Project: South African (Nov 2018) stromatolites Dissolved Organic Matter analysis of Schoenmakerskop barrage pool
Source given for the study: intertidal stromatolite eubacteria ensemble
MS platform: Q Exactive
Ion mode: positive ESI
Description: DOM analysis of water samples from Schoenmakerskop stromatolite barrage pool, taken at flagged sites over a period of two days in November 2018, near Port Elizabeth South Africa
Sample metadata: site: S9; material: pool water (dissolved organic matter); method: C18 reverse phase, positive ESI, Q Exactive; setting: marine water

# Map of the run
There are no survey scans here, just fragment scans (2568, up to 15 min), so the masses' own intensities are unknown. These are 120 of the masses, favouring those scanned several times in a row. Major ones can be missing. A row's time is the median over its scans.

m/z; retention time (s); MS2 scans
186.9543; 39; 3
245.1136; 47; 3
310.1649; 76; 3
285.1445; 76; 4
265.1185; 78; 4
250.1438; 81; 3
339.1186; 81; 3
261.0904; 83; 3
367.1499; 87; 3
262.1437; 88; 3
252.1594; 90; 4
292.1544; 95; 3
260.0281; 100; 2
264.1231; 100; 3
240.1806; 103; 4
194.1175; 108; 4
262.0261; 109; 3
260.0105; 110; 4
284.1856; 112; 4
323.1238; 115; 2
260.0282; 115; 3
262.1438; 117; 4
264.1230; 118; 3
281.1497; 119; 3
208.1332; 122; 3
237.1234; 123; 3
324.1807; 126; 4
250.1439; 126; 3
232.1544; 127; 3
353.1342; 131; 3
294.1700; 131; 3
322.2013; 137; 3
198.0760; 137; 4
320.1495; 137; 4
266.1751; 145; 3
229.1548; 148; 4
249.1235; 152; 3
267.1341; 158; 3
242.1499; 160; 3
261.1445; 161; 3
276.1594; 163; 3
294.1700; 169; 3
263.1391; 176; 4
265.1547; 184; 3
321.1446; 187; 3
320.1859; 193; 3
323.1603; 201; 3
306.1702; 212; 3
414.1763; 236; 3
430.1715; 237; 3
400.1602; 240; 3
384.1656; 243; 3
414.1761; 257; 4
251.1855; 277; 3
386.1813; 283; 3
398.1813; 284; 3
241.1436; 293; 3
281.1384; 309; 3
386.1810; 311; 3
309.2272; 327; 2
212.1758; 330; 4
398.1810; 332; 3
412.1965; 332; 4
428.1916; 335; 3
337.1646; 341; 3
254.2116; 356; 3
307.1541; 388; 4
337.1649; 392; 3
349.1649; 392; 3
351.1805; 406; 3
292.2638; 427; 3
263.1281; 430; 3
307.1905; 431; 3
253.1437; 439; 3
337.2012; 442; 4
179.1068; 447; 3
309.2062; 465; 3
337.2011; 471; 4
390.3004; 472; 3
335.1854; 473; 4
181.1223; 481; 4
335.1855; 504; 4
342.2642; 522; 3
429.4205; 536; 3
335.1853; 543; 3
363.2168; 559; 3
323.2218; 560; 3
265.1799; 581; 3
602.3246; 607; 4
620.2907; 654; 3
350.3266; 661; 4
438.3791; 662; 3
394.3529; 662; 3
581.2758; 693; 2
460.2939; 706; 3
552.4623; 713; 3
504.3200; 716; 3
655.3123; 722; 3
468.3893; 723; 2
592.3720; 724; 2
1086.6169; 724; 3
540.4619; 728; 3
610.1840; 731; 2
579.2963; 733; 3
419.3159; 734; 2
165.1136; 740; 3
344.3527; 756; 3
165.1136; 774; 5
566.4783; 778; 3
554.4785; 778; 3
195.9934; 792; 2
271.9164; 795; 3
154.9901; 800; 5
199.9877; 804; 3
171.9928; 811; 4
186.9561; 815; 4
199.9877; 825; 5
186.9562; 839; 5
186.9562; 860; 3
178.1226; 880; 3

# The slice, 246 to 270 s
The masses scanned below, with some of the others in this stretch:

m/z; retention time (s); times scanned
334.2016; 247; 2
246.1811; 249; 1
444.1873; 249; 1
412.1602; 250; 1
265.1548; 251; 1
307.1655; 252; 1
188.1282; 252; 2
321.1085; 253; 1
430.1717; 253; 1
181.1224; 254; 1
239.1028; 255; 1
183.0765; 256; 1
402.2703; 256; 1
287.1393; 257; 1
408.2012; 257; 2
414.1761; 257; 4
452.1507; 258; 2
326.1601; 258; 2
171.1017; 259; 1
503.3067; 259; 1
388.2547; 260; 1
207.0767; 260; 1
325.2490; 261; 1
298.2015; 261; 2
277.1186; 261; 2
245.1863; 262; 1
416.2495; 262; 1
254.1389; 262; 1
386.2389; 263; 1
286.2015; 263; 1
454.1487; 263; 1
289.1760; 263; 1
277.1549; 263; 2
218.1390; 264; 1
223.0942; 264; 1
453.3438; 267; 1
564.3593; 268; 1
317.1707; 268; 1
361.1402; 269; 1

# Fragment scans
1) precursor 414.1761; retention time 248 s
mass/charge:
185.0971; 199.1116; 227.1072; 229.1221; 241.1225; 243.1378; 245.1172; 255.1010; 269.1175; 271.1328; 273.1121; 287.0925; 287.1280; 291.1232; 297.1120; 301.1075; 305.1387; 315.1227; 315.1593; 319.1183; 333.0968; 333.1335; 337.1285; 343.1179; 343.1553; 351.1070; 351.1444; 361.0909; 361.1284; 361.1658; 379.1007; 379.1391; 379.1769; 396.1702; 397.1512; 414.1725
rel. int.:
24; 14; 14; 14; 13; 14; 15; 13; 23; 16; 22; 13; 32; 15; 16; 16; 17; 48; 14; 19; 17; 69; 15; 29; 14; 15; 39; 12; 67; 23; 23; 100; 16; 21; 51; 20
Ion C19H28NO9+, likely [M+NH4]+ of C19H24O9; structure open. (p = 0.96).
Peak assignments: m/z 199.1116 C14H15O+; m/z 227.1072 C15H15O2+; m/z 229.1221 C15H17O2+; m/z 241.1225 C16H17O2+; m/z 243.1378 C16H19O2+; m/z 245.1172 C15H17O3+; m/z 255.1010 C16H15O3+; m/z 269.1175 C17H17O3+; m/z 271.1328 C17H19O3+; m/z 273.1121 C16H17O4+; m/z 287.1280 C17H19O4+; m/z 291.1232 C16H19O5+; m/z 297.1120 C18H17O4+; m/z 301.1075 C17H17O5+; m/z 305.1387 C17H21O5+; m/z 315.1227 C18H19O5+; m/z 319.1183 C17H19O6+; m/z 333.0968 C17H17O7+; m/z 333.1335 C18H21O6+; m/z 337.1285 C17H21O7+; m/z 343.1179 C19H19O6+; m/z 351.1070 C17H19O8+; m/z 351.1444 C18H23O7+; m/z 361.1284 C19H21O7+; m/z 379.1391 C19H23O8+; m/z 414.1725 C19H28NO9+ (precursor)

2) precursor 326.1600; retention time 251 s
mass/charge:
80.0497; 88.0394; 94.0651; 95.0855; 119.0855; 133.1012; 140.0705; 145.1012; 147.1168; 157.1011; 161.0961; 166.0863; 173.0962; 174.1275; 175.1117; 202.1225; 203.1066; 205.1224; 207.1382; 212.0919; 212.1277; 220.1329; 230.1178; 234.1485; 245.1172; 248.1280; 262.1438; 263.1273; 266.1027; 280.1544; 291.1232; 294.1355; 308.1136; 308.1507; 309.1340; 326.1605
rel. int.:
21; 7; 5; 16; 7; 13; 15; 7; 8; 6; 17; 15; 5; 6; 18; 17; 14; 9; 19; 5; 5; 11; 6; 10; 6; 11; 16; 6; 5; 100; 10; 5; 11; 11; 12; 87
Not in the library, but it fragments like 3-Pyrrolidineacetic acid, 2-carboxy-4-[(1Z,3E,5R)-5-carboxy-1-methyl-1,3-hexadien-1-yl]-, (2S,3S,4S)- (CC(=CC=CC(C)C(=O)O)C1CNC(C(=O)O)C1CC(=O)O) offset by +14.0157 = +CH2. That gives C16H23NO6 ([M+H]+). Suggests one more CH2 (methylated form or homolog). The link is tentative.
Peak assignments: m/z 80.0497 C5H6N+; m/z 88.0394 C3H6NO2+; m/z 94.0651 C6H8N+; m/z 95.0855 C7H11+; m/z 119.0855 C9H11+; m/z 133.1012 C10H13+; m/z 140.0705 C7H10NO2+; m/z 145.1012 C11H13+; m/z 147.1168 C11H15+; m/z 157.1011 C12H13+; m/z 161.0961 C11H13O+; m/z 166.0863 C9H12NO2+; m/z 173.0962 C12H13O+; m/z 174.1275 C12H16N+; m/z 175.1117 C12H15O+; m/z 202.1225 C13H16NO+; m/z 203.1066 C13H15O2+; m/z 205.1224 C13H17O2+; m/z 207.1382 C13H19O2+; m/z 212.0919 C10H14NO4+; m/z 220.1329 C13H18NO2+; m/z 230.1178 C14H16NO2+; m/z 234.1485 C14H20NO2+; m/z 245.1172 C15H17O3+; m/z 248.1280 C14H18NO3+; m/z 262.1438 C15H20NO3+; m/z 280.1544 C15H22NO4+; m/z 326.1605 C16H24NO6+ (precursor)

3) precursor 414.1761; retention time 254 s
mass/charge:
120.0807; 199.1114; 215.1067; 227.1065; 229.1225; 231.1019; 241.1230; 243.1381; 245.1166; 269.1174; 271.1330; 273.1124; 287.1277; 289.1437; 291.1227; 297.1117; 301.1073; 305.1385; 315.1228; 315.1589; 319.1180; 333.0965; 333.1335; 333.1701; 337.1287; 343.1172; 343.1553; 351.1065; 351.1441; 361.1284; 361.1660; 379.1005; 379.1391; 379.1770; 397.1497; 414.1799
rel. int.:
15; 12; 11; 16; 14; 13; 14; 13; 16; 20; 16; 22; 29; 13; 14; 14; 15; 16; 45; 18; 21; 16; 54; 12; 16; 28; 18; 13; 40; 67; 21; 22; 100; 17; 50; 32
Ion C19H28NO9+, likely [M+NH4]+ of C19H24O9; structure open. (p = 0.98).
Peak assignments: m/z 199.1114 C14H15O+; m/z 215.1067 C14H15O2+; m/z 227.1065 C15H15O2+; m/z 229.1225 C15H17O2+; m/z 231.1019 C14H15O3+; m/z 241.1230 C16H17O2+; m/z 243.1381 C16H19O2+; m/z 245.1166 C15H17O3+; m/z 269.1174 C17H17O3+; m/z 271.1330 C17H19O3+; m/z 273.1124 C16H17O4+; m/z 287.1277 C17H19O4+; m/z 289.1437 C17H21O4+; m/z 291.1227 C16H19O5+; m/z 297.1117 C18H17O4+; m/z 301.1073 C17H17O5+; m/z 305.1385 C17H21O5+; m/z 315.1228 C18H19O5+; m/z 319.1180 C17H19O6+; m/z 333.0965 C17H17O7+; m/z 333.1335 C18H21O6+; m/z 337.1287 C17H21O7+; m/z 343.1172 C19H19O6+; m/z 351.1065 C17H19O8+; m/z 351.1441 C18H23O7+; m/z 361.1284 C19H21O7+; m/z 379.1391 C19H23O8+; m/z 397.1497 C19H25O9+; m/z 414.1799 C19H28NO9+ (precursor)

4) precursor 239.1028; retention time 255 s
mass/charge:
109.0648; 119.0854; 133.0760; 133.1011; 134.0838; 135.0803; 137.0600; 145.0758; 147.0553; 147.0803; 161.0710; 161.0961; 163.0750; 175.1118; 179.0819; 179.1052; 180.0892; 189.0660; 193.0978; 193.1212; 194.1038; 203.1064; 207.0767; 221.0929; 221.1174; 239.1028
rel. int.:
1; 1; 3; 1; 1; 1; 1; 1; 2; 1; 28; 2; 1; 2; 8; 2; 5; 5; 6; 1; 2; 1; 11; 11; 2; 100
Ion C11H15N2O4+, likely [M+H]+ of C11H14N2O4; structure open. (p = 0.98).
Candidates for C11H14N2O4 [M+H]+, with the chance of each: 3-[5-(3-methoxy-3-oxopropyl)pyrazin-2-yl]propanoic acid, COC(=O)CCc1cnc(CCC(=O)O)cn1: 0.17; something else: 0.83
Peak assignments: m/z 133.0760 C8H9N2+; m/z 147.0553 C8H7N2O+; m/z 147.0803 C10H11O+; m/z 161.0710 C9H9N2O+; m/z 179.0819 C9H11N2O2+; m/z 180.0892 C9H12N2O2+•; m/z 189.0660 C10H9N2O2+; m/z 193.0978 C10H13N2O2+; m/z 207.0767 C10H11N2O3+; m/z 239.1028 C11H15N2O4+ (precursor)

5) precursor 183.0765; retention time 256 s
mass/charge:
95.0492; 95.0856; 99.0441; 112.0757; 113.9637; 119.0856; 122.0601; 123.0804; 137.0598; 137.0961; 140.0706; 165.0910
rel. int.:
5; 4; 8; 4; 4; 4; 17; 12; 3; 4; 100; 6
Ion C8H11N2O3+, likely [M+H]+ of C8H10N2O3; structure open. (p = 0.86).
Peak assignments: m/z 95.0492 C6H7O+; m/z 99.0441 C5H7O2+; m/z 122.0601 C7H8NO+; m/z 140.0706 C7H10NO2+

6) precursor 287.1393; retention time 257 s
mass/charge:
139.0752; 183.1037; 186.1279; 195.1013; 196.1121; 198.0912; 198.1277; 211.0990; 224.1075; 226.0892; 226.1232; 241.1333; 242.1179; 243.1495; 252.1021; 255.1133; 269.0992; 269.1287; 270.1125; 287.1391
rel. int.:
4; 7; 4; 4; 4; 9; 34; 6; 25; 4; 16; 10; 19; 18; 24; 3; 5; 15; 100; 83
Ion C16H19N2O3+, likely [M+H]+ of C16H18N2O3; structure open. (p = 0.91).
Peak assignments: m/z 198.0912 C13H12NO+; m/z 198.1277 C14H16N+; m/z 224.1075 C15H14NO+; m/z 226.1232 C15H16NO+; m/z 241.1333 C15H17N2O+; m/z 242.1179 C15H16NO2+; m/z 243.1495 C15H19N2O+; m/z 252.1021 C16H14NO2+; m/z 269.1287 C16H17N2O2+; m/z 270.1125 C16H16NO3+; m/z 287.1391 C16H19N2O3+ (precursor)

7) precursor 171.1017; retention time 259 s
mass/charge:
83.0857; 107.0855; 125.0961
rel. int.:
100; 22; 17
Ion formula C9H15O3+; adduct and structure open. (p = 1.00).
Candidates, with the chance of each: Azelaic acid, O=C(O)CCCCCCCC(=O)O as [M+H-H2O]+: 0.26; 3-Hexenyl pyruvate, CCC=CCCOC(=O)C(C)=O as [M+H]+: 0.04; something else: 0.70
Peak assignments: m/z 83.0857 C6H11+; m/z 107.0855 C8H11+; m/z 125.0961 C8H13O+

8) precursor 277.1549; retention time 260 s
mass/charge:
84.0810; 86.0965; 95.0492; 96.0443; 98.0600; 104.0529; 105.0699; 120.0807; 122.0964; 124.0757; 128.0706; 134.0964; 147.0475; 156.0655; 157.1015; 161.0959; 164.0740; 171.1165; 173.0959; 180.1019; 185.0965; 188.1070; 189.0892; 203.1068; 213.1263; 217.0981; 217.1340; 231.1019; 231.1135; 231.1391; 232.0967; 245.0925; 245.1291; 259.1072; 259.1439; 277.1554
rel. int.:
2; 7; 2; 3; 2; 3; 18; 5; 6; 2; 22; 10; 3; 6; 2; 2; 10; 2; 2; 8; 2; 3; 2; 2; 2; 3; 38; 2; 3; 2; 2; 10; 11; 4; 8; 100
Ion C15H21N2O3+, likely [M+H]+ of C15H20N2O3; structure open. (p = 0.78). Likely class: Carboxylic acids and derivatives.
Peak assignments: m/z 84.0810 C5H10N+; m/z 86.0965 C5H12N+; m/z 95.0492 C6H7O+; m/z 96.0443 C5H6NO+; m/z 98.0600 C5H8NO+; m/z 105.0699 C8H9+; m/z 120.0807 C8H10N+; m/z 122.0964 C8H12N+; m/z 124.0757 C7H10NO+; m/z 128.0706 C6H10NO2+; m/z 134.0964 C9H12N+; m/z 156.0655 C7H10NO3+; m/z 157.1015 C12H13+; m/z 161.0959 C11H13O+; m/z 171.1165 C13H15+; m/z 173.0959 C12H13O+; m/z 180.1019 C10H14NO2+; m/z 185.0965 C13H13O+; m/z 188.1070 C12H14NO+; m/z 203.1068 C13H15O2+; m/z 217.1340 C13H17N2O+; m/z 231.1019 C14H15O3+; m/z 231.1135 C13H15N2O2+; m/z 232.0967 C13H14NO3+; m/z 245.1291 C14H17N2O2+; m/z 259.1439 C15H19N2O2+; m/z 277.1554 C15H21N2O3+ (precursor)

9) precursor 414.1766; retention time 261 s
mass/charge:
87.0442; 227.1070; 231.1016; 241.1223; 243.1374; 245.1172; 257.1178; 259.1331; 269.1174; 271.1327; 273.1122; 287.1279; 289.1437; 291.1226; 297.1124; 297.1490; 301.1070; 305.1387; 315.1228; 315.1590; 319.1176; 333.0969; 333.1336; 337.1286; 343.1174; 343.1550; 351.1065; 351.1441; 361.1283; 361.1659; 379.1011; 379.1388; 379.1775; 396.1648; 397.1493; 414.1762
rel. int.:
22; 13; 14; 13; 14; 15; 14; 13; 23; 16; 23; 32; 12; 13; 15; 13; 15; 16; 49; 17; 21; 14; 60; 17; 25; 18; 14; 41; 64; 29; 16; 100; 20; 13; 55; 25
Ion C19H28NO9+, likely [M+NH4]+ of C19H24O9; structure open. (p = 0.99).
Peak assignments: m/z 87.0442 C4H7O2+; m/z 227.1070 C15H15O2+; m/z 231.1016 C14H15O3+; m/z 241.1223 C16H17O2+; m/z 243.1374 C16H19O2+; m/z 245.1172 C15H17O3+; m/z 257.1178 C16H17O3+; m/z 259.1331 C16H19O3+; m/z 269.1174 C17H17O3+; m/z 271.1327 C17H19O3+; m/z 273.1122 C16H17O4+; m/z 287.1279 C17H19O4+; m/z 289.1437 C17H21O4+; m/z 291.1226 C16H19O5+; m/z 297.1124 C18H17O4+; m/z 301.1070 C17H17O5+; m/z 305.1387 C17H21O5+; m/z 315.1228 C18H19O5+; m/z 319.1176 C17H19O6+; m/z 333.0969 C17H17O7+; m/z 333.1336 C18H21O6+; m/z 337.1286 C17H21O7+; m/z 343.1174 C19H19O6+; m/z 351.1065 C17H19O8+; m/z 351.1441 C18H23O7+; m/z 361.1283 C19H21O7+; m/z 379.1388 C19H23O8+; m/z 396.1648 C19H26NO8+; m/z 397.1493 C19H25O9+; m/z 414.1762 C19H28NO9+ (precursor)

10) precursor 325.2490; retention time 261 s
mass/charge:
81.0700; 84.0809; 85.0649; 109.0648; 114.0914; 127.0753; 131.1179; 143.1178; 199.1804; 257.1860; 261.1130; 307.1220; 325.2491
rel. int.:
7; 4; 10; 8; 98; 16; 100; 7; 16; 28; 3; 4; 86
Ion formula C18H33N2O3+; adduct and structure open. (p = 1.00).
Peak assignments: m/z 81.0700 C6H9+; m/z 84.0809 C5H10N+; m/z 85.0649 C5H9O+; m/z 109.0648 C7H9O+; m/z 114.0914 C6H12NO+; m/z 127.0753 C7H11O2+; m/z 131.1179 C6H15N2O+; m/z 143.1178 C7H15N2O+; m/z 199.1804 C11H23N2O+; m/z 257.1860 C13H25N2O3+; m/z 325.2491 C18H33N2O3+ (precursor)

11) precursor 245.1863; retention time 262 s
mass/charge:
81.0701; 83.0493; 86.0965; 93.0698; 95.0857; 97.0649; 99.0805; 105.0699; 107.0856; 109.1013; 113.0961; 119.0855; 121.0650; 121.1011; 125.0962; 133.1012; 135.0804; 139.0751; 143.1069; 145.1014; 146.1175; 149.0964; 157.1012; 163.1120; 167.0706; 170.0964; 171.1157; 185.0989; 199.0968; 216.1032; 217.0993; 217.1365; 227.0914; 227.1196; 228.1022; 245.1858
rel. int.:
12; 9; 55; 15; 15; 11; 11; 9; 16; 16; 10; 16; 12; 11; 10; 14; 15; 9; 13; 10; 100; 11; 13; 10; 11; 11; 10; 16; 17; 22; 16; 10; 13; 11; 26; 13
Ion C12H25N2O3+, likely [M+H]+ of C12H24N2O3; structure open. (p = 0.86). Likely class: Carboxylic acids and derivatives. A better scan would help confirm this.
Candidates for C12H24N2O3 [M+H]+, with the chance of each: COC(=O)C(CC(C)C)NC(=O)C(N)C(C)C: 0.10; something else: 0.90
Peak assignments: m/z 81.0701 C6H9+; m/z 83.0493 C5H7O+; m/z 86.0965 C5H12N+; m/z 93.0698 C7H9+; m/z 95.0857 C7H11+; m/z 97.0649 C6H9O+; m/z 99.0805 C6H11O+; m/z 105.0699 C8H9+; m/z 107.0856 C8H11+; m/z 109.1013 C8H13+; m/z 113.0961 C7H13O+; m/z 119.0855 C9H11+; m/z 121.0650 C8H9O+; m/z 121.1011 C9H13+; m/z 125.0962 C8H13O+; m/z 133.1012 C10H13+; m/z 135.0804 C9H11O+; m/z 143.1069 C8H15O2+; m/z 145.1014 C11H13+; m/z 146.1175 C7H16NO2+; m/z 149.0964 C10H13O+; m/z 163.1120 C11H15O+; m/z 245.1858 C12H25N2O3+ (precursor)

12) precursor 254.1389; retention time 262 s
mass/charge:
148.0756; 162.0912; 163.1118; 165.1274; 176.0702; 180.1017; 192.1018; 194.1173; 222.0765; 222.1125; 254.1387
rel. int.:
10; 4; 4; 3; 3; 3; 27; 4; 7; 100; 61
Ion C13H20NO4+, likely [M+H]+ of C13H19NO4; structure open. (p = 0.94).
Peak assignments: m/z 148.0756 C9H10NO+; m/z 162.0912 C10H12NO+; m/z 163.1118 C11H15O+; m/z 192.1018 C11H14NO2+; m/z 222.1125 C12H16NO3+; m/z 254.1387 C13H20NO4+ (precursor)

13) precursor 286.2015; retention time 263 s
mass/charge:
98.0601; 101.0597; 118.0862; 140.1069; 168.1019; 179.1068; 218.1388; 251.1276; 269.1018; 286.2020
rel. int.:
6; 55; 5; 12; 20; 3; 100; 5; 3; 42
Ion formula C15H28NO4+; adduct and structure open. (p = 0.96).
Peak assignments: m/z 98.0601 C5H8NO+; m/z 101.0597 C5H9O2+; m/z 118.0862 C5H12NO2+; m/z 140.1069 C8H14NO+; m/z 168.1019 C9H14NO2+; m/z 218.1388 C10H20NO4+; m/z 286.2020 C15H28NO4+ (precursor)

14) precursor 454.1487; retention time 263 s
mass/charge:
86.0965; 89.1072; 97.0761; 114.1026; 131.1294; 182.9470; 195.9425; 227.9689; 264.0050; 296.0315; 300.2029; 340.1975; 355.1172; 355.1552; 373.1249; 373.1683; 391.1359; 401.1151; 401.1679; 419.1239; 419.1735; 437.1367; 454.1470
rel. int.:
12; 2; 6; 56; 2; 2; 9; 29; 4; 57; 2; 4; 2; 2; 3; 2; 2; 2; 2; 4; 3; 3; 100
Fragments with one fitting formula: 114.1026 C5H12N3+, 97.0761 C5H9N2+, 86.0965 C5H12N+. Possible markers: 86.0965 (leucine or isoleucine immonium). Ranked ion formulas (unconfirmed): C16H28N3O10S+, score 0.11. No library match.

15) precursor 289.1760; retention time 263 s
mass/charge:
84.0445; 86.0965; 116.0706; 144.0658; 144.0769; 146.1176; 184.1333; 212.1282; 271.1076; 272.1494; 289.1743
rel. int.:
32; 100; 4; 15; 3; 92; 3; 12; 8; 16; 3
Ion C13H25N2O5+, likely [M+H]+ of C13H24N2O5; structure open. (p = 1.00). Likely class: Carboxylic acids and derivatives.
Candidates for C13H24N2O5 [M+H]+, with the chance of each: COC(=O)C(N)CCC(=O)NC(CC(C)C)C(=O)OC (in silico): 0.13; something else: 0.87
Peak assignments: m/z 84.0445 C4H6NO+; m/z 86.0965 C5H12N+; m/z 144.0658 C6H10NO3+; m/z 146.1176 C7H16NO2+; m/z 212.1282 C11H18NO3+; m/z 272.1494 C13H22NO5+; m/z 289.1743 C13H25N2O5+ (precursor)

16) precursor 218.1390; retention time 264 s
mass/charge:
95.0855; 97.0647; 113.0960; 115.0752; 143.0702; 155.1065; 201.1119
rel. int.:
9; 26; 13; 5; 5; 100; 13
Ion formula C10H20NO4+; adduct and structure open. (p = 1.00).
Peak assignments: m/z 95.0855 C7H11+; m/z 97.0647 C6H9O+; m/z 113.0960 C7H13O+; m/z 115.0752 C6H11O2+; m/z 143.0702 C7H11O3+; m/z 155.1065 C9H15O2+; m/z 201.1119 C10H17O4+

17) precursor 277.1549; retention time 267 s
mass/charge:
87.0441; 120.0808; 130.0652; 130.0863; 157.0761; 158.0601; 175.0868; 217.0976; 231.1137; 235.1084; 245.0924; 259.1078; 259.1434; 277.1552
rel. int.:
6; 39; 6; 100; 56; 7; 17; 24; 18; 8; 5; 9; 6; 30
Ion C15H21N2O3+, likely [M+H]+ of C15H20N2O3; structure open. (p = 0.80).
Peak assignments: m/z 87.0441 C4H7O2+; m/z 120.0808 C8H10N+; m/z 130.0652 C9H8N+; m/z 130.0863 C6H12NO2+; m/z 157.0761 C10H9N2+; m/z 158.0601 C10H8NO+; m/z 175.0868 C10H11N2O+; m/z 217.0976 C12H13N2O2+; m/z 235.1084 C12H15N2O3+; m/z 259.1434 C15H19N2O2+; m/z 277.1552 C15H21N2O3+ (precursor)

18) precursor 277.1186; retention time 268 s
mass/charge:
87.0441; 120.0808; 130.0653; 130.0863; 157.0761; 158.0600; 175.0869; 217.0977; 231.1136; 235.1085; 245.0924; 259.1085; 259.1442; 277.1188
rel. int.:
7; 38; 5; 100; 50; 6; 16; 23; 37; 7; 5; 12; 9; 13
Ion C14H17N2O4+, likely [M+H]+ of C14H16N2O4; structure open. (p = 0.77).
Peak assignments: m/z 87.0441 C4H7O2+; m/z 120.0808 C8H10N+; m/z 130.0653 C9H8N+; m/z 130.0863 C6H12NO2+; m/z 157.0761 C10H9N2+; m/z 158.0600 C10H8NO+; m/z 175.0869 C10H11N2O+; m/z 217.0977 C12H13N2O2+; m/z 231.1136 C13H15N2O2+; m/z 235.1085 C12H15N2O3+; m/z 245.0924 C13H13N2O3+; m/z 259.1085 C14H15N2O3+; m/z 277.1188 C14H17N2O4+ (precursor)

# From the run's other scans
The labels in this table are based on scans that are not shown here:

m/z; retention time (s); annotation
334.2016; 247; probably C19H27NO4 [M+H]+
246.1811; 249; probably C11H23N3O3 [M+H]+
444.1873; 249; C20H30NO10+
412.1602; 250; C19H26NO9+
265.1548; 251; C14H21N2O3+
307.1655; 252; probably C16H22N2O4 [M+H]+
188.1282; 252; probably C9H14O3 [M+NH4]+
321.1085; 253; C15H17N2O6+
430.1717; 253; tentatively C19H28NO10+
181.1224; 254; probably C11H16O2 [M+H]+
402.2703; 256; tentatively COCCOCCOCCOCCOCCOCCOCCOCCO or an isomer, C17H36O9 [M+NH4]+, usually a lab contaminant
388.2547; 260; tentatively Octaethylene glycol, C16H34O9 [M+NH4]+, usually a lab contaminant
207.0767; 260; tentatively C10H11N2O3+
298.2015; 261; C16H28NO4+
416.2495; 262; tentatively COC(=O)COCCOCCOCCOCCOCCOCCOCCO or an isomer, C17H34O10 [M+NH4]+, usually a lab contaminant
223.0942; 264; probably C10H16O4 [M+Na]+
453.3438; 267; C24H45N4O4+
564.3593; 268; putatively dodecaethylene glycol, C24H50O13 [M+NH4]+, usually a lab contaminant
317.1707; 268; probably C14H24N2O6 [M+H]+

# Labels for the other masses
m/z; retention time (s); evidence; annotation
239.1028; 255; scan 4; probably C11H14N2O4 [M+H]+
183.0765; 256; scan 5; probably C8H10N2O3 [M+H]+
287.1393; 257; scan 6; probably C16H18N2O3 [M+H]+
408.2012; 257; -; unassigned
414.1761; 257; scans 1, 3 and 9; probably C19H24O9 [M+NH4]+
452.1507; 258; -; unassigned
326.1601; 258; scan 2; probably C16H23NO6 [M+H]+
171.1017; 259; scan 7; C9H15O3+
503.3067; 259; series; likely an ethoxylated polymer, one of a series with steps of C2H4O
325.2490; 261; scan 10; C18H33N2O3+
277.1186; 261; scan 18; probably C14H16N2O4 [M+H]+
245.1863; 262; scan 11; probably C12H24N2O3 [M+H]+
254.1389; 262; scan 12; probably C13H19NO4 [M+H]+
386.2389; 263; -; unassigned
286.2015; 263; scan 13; C15H28NO4+
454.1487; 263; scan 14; unassigned
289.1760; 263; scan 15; probably C13H24N2O5 [M+H]+
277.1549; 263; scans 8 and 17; probably C15H20N2O3 [M+H]+
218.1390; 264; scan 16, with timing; probably [M+NH4]+ of the molecule that gives 223.0942 (C10H16O4)
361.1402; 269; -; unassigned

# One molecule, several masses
- At 264 s, 2 masses probably come from one molecule, C10H16O4: 223.0942 [M+Na]+ and 218.1390 [M+NH4]+.